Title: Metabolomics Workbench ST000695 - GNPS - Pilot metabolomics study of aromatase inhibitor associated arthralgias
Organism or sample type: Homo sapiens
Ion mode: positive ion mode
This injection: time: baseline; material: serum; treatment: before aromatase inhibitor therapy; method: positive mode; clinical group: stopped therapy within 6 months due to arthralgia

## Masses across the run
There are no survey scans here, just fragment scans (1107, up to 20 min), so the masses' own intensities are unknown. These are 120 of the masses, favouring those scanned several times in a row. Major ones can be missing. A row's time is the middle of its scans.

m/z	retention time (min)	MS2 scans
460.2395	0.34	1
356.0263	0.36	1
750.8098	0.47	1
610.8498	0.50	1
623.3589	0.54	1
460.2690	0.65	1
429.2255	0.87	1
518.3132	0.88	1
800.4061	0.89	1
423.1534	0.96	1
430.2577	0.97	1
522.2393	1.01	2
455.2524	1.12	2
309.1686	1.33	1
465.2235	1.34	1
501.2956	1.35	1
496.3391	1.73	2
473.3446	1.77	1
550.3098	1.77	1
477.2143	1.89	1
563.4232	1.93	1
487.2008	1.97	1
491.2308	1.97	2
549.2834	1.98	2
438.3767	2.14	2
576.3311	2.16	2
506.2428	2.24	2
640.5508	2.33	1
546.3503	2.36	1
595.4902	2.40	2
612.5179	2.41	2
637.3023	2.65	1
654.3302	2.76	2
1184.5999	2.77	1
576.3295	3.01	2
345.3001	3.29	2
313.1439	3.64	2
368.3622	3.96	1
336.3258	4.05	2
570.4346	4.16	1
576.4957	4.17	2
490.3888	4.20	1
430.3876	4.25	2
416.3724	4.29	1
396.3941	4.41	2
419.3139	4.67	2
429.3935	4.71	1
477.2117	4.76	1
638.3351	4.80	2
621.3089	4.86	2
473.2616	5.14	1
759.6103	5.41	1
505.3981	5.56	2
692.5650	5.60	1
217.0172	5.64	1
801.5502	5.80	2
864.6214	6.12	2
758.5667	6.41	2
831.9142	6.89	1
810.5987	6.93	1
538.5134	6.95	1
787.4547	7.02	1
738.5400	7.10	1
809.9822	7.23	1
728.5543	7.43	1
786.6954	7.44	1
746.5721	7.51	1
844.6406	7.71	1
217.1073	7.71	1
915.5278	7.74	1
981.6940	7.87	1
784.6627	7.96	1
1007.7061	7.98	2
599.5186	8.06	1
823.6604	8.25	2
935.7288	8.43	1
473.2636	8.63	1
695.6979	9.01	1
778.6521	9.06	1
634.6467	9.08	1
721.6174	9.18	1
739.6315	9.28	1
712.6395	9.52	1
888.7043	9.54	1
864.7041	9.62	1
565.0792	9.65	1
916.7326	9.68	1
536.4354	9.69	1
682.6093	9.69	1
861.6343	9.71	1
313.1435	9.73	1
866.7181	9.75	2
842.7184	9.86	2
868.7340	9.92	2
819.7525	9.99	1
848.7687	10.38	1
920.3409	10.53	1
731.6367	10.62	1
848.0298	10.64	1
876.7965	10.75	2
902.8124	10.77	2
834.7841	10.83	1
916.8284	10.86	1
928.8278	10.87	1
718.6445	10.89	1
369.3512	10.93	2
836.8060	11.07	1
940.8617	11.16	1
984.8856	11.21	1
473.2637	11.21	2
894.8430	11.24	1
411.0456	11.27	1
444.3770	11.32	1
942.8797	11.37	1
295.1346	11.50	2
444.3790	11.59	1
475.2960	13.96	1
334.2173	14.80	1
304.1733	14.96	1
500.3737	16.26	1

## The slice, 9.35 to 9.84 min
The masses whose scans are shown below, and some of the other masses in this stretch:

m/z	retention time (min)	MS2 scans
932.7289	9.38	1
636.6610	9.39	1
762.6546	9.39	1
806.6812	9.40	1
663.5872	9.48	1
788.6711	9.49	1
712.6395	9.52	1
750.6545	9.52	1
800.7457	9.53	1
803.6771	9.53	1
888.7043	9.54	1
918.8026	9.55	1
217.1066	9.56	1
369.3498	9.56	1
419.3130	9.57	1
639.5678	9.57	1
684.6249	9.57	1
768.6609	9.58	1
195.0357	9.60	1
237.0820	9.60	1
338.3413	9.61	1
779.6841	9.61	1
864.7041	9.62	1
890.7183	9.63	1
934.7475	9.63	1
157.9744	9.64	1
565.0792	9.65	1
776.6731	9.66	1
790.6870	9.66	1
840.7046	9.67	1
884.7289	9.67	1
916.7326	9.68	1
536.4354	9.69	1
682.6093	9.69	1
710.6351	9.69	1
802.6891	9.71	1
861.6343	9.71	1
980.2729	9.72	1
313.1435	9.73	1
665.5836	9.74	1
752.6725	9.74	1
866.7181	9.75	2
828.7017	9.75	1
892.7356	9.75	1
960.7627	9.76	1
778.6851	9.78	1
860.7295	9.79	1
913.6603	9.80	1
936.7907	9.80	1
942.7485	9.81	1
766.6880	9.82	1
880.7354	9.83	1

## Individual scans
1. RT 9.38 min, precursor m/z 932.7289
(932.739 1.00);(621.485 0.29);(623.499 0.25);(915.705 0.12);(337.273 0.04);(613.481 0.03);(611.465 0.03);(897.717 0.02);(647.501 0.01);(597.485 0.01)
Best ion formula, uncertain: C59H98NO7+.
Annotated peaks: 337.273 C21H37O3+; 597.485 C39H65O4+; 611.465 C39H63O5+; 613.481 C39H65O5+; 621.485 C41H65O4+; 623.499 C41H67O4+; 647.501 C43H67O4+; 915.705 C59H95O7+ (NH3 lost); 932.739 C59H98NO7+ (precursor)

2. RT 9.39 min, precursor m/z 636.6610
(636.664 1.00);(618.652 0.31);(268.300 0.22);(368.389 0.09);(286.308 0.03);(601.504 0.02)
[M+H]+ of C42H85NO2; a weak lead is N-[(2S,3R)-3-hydroxyoctadecan-2-yl]tetracosanamide, CCCCCCCCCCCCCCCCCCCCCCCC(=O)NC(C)C(O)CCCCCCCCCCCCCCC or something close to it.
Annotated peaks: 268.300 C18H38N+; 368.389 C24H50NO+; 618.652 C42H84NO+ (H2O lost); 636.664 C42H86NO2+ (precursor)

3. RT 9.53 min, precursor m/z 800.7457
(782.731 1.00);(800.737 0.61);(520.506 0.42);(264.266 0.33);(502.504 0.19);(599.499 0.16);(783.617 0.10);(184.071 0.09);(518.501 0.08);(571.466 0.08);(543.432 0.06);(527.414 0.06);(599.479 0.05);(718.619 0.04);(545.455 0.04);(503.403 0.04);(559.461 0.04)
Best ion formula, uncertain: C52H98NO4+. A better scan would help confirm this.

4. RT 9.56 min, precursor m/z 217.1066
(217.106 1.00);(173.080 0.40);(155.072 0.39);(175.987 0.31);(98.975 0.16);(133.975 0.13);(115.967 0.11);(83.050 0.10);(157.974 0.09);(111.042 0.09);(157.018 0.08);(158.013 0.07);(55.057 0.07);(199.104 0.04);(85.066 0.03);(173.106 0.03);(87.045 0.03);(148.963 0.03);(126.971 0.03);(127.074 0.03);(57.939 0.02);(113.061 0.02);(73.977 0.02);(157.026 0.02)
Fragments with one fitting formula: 113.061 C6H9O2+, 87.045 C4H7O2+.

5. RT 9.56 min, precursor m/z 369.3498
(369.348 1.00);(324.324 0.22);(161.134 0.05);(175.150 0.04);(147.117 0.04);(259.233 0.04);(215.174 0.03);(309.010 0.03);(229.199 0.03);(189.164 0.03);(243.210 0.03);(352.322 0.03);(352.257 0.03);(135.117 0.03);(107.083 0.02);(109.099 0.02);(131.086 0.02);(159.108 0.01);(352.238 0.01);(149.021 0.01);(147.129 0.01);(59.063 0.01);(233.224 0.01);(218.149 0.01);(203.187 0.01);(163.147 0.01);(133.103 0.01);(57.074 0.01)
Fragments with one fitting formula: 147.117 C11H15+, 135.117 C10H15+, 131.086 C10H11+.

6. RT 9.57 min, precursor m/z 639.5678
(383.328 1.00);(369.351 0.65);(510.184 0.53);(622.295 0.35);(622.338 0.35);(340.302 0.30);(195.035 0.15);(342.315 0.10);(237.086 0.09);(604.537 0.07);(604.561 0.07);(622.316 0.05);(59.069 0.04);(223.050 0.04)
Best ion formula, uncertain: C43H75O3+. This ion alone may not settle the call.
Annotated peaks: 369.351 C27H45+; 383.328 C27H43O+

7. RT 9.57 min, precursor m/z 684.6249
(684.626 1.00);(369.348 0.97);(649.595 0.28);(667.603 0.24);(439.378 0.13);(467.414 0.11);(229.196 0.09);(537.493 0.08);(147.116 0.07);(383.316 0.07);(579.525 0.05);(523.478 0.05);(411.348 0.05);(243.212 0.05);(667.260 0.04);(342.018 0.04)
The ion is C45H82NO3+.

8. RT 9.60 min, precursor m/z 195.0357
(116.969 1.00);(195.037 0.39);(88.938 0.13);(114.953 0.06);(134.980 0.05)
Reads as inorganic or metal-containing ion.

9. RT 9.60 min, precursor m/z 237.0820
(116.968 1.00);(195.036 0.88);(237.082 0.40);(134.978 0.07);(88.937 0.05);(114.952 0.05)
Reads as inorganic or metal-containing ion.

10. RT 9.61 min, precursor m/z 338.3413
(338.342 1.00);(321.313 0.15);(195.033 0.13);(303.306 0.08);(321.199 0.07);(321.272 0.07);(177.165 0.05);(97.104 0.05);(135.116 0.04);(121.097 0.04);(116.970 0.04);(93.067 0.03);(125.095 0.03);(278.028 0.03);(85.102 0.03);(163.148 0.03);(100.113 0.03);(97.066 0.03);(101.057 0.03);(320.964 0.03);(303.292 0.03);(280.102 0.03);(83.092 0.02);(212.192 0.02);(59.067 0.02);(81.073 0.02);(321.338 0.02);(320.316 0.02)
Best ion formula, uncertain: C22H44NO+.

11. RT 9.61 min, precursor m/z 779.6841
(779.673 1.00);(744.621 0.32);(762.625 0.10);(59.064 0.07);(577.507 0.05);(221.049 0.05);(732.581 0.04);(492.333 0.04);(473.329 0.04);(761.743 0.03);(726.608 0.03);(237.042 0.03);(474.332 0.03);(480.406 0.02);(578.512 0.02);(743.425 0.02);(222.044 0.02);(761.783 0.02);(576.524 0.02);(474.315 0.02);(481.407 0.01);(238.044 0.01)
Best ion formula, uncertain: C47H91N2O6+. This ion alone may not settle the call.

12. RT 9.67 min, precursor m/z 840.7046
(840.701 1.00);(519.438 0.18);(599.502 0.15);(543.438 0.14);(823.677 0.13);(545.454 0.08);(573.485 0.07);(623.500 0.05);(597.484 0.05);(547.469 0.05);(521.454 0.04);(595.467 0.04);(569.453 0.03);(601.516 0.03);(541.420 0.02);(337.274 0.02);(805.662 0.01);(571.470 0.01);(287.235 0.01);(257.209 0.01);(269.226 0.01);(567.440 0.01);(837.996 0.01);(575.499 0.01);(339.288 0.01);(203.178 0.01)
Lipid: TG 50:6 (C53H90O6, [M+NH4]+).
Annotated peaks: 203.178 C15H23+; 257.209 C15H29O3+; 269.226 C20H29+; 287.235 C20H31O+; 337.274 C21H37O3+; 339.288 C21H39O3+; 519.438 C33H59O4+; 521.454 C33H61O4+; 543.438 C35H59O4+; 545.454 C35H61O4+; 547.469 C35H63O4+; 567.440 C37H59O4+; 569.453 C37H61O4+; 571.470 C37H63O4+; 573.485 C37H65O4+; 575.499 C37H67O4+; 595.467 C39H63O4+; 597.484 C39H65O4+; 599.502 C39H67O4+; 601.516 C39H69O4+; 623.500 C41H67O4+; 823.677 C53H91O6+ (NH3 lost); 840.701 C53H94NO6+ (precursor)

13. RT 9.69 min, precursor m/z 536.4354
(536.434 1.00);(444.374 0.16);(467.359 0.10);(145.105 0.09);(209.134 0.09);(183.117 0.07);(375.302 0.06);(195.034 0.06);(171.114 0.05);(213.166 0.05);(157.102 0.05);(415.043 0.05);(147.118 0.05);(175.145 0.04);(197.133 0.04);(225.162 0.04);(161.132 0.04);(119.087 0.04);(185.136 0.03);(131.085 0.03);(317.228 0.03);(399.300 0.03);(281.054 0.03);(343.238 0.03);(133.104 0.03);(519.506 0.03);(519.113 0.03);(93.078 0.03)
Fragments with one fitting formula: 161.132 C12H17+, 157.102 C12H13+, 131.085 C10H11+.

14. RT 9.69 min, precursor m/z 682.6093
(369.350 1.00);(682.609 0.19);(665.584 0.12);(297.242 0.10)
Lipid CE 18:2;O (C45H76O3, [M+NH4]+); chains and positions are not fixed.
Annotated peaks: 297.242 C18H33O3+; 369.350 C27H45+; 665.584 C45H77O3+ (NH3 lost); 682.609 C45H80NO3+ (precursor)

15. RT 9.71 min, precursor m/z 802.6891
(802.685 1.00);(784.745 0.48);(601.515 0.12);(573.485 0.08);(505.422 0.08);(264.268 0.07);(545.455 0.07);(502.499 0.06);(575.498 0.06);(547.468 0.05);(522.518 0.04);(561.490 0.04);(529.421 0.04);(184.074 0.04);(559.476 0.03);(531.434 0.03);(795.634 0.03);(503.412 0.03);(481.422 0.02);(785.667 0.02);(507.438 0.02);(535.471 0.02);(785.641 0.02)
Best ion formula, uncertain: C50H92NO6+.

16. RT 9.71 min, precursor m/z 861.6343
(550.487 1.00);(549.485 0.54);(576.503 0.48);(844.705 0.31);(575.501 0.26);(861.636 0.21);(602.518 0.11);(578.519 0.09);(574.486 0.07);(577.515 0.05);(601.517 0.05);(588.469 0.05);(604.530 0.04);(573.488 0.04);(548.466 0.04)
Appears at about the same time as scan 12, and together they fit one molecule, C53H90O6, as [M+NH4]+ there and [M+K]+ here. So this ion is probably C53H90KO6+.
Annotated peaks: 549.485 C35H65O4+; 573.488 C37H65O4+; 575.501 C37H67O4+; 601.517 C39H69O4+; 861.636 C53H90KO6+ (precursor)

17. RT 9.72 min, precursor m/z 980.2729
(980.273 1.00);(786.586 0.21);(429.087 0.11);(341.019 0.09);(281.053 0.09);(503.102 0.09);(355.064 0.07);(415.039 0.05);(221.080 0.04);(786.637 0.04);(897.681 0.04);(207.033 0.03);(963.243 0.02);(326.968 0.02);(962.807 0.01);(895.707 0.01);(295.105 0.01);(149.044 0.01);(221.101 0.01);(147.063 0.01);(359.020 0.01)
Reads as siloxane background ion. A better scan would help confirm this.

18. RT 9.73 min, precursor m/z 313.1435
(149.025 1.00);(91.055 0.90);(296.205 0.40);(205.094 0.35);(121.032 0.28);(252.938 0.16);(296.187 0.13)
The ion is C19H21O4+. A better scan would help confirm this.

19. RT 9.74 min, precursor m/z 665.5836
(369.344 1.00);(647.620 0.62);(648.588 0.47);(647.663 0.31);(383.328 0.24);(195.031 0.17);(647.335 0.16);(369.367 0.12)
Comes out with scan 14, and the two masses fit one molecule, C45H76O3, as [M+NH4]+ there and [M+H]+ here. The ion is then C45H77O3+.

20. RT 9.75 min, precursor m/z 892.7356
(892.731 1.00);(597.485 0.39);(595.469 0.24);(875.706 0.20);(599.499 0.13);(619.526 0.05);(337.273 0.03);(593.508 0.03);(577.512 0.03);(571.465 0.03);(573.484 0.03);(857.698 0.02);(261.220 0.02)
triacylglycerol; TG 54:8; C57H94O6; [M+NH4]+. Sum composition; the individual chains are not resolved.
Annotated peaks: 261.220 C18H29O+; 337.273 C21H37O3+; 573.484 C37H65O4+; 595.469 C39H63O4+; 597.485 C39H65O4+; 599.499 C39H67O4+; 619.526 C39H71O5+; 857.698 C57H93O5+ (H2O + NH3 lost); 875.706 C57H95O6+ (NH3 lost); 892.731 C57H98NO6+ (precursor)

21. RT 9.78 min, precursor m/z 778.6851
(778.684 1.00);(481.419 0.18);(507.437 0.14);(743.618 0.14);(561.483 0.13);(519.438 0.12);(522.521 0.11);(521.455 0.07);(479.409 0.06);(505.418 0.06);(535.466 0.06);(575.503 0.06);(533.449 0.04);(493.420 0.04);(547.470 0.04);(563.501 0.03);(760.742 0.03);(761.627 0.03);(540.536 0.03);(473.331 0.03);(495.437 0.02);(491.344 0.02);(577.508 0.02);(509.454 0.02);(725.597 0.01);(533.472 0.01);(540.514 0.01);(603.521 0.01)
The ion is C48H92NO6+. Likely class: Glycerolipids.
Annotated peaks: 479.409 C30H55O4+; 495.437 C31H59O4+; 507.437 C32H59O4+; 509.454 C32H61O4+; 519.438 C33H59O4+; 521.455 C33H61O4+; 522.521 C34H68NO2+; 540.536 C34H70NO3+; 547.470 C35H63O4+; 561.483 C36H65O4+; 563.501 C36H67O4+; 575.503 C37H67O4+; 778.684 C48H92NO6+ (precursor)

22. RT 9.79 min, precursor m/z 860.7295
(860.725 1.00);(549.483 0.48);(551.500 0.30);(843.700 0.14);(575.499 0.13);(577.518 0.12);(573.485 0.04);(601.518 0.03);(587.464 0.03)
Likely formula C53H94O7 ([M+NH4]+, ion C53H98NO7+).
Annotated peaks: 551.500 C35H67O4+; 573.485 C37H65O4+; 575.499 C37H67O4+; 577.518 C37H69O4+; 587.464 C37H63O5+; 601.518 C39H69O4+; 843.700 C53H95O7+ (NH3 lost); 860.725 C53H98NO7+ (precursor)

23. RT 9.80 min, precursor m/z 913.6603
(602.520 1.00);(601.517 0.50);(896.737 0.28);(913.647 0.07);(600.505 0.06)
Elutes with scan 20, and the two masses fit one molecule, C57H94O6, as [M+NH4]+ there and [M+K]+ here. So this ion is probably C57H94KO6+.
Annotated peaks: 601.517 C39H69O4+

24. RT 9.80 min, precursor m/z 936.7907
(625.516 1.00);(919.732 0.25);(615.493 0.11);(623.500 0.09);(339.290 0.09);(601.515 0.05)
Likely formula C60H102O6 ([M+NH4]+, ion C60H106NO6+).
Annotated peaks: 339.290 C21H39O3+; 601.515 C39H69O4+; 615.493 C39H67O5+; 623.500 C41H67O4+; 625.516 C41H69O4+

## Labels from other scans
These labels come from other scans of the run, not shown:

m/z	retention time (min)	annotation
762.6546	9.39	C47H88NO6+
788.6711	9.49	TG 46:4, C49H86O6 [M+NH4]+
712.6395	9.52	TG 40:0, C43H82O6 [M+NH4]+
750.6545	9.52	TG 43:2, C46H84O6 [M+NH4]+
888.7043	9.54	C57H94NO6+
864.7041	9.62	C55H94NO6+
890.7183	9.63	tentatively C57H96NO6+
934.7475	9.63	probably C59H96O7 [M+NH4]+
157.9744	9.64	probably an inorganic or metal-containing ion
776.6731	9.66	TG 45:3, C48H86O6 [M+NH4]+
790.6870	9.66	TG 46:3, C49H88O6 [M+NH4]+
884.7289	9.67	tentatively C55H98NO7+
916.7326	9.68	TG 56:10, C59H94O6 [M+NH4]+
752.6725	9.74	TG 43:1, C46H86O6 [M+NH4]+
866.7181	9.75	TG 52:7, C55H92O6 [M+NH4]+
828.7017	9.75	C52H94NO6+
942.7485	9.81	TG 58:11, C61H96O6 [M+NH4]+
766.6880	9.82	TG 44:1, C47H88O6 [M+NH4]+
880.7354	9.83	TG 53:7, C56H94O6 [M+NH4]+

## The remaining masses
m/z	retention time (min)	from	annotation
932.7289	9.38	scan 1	tentatively C59H98NO7+
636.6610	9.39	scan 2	tentatively N-[(2S,3R)-3-hydroxyoctadecan-2-yl]tetracosanamide or an isomer, C42H85NO2 [M+H]+
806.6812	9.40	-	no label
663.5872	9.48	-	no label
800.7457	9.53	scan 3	tentatively C52H98NO4+
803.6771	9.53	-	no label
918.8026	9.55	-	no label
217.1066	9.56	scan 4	no label
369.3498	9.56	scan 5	no label
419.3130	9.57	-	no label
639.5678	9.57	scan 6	tentatively C43H75O3+
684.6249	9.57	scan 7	probably C45H82NO3+
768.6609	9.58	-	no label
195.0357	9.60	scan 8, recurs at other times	probably an inorganic or metal-containing ion (perhaps background, or a peak's tail)
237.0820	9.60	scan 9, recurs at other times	probably an inorganic or metal-containing ion (perhaps background, or a peak's tail)
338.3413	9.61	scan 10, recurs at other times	tentatively C22H44NO+ (perhaps background, or a peak's tail)
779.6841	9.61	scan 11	tentatively C47H91N2O6+
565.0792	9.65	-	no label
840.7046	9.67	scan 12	TG 50:6, C53H90O6 [M+NH4]+
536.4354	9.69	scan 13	no label
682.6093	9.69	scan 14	CE 18:2;O, C45H76O3 [M+NH4]+
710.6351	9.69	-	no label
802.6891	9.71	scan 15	tentatively C50H92NO6+
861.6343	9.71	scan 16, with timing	probably [M+K]+ of the molecule that gives 840.7046 (TG 50:6)
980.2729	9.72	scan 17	probably a siloxane background ion
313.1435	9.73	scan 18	probably C19H21O4+
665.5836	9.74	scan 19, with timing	probably [M+H]+ of the molecule that gives 682.6093 (CE 18:2;O)
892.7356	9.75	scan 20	TG 54:8, C57H94O6 [M+NH4]+
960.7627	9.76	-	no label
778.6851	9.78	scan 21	C48H92NO6+
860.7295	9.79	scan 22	probably C53H94O7 [M+NH4]+
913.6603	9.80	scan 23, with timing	probably [M+K]+ of the molecule that gives 892.7356 (TG 54:8)
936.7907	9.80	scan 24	probably C60H102O6 [M+NH4]+

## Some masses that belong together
- At 9.67 min, 2 masses probably come from one molecule, TG 50:6 (C53H90O6): 840.7046 [M+NH4]+ and 861.6343 [M+K]+.
- At 9.69 min, 2 masses probably come from one molecule, CE 18:2;O (C45H76O3): 682.6093 [M+NH4]+ and 665.5836 [M+H]+.
- At 9.75 min, 2 masses probably come from one molecule, TG 54:8 (C57H94O6): 892.7356 [M+NH4]+ and 913.6603 [M+K]+.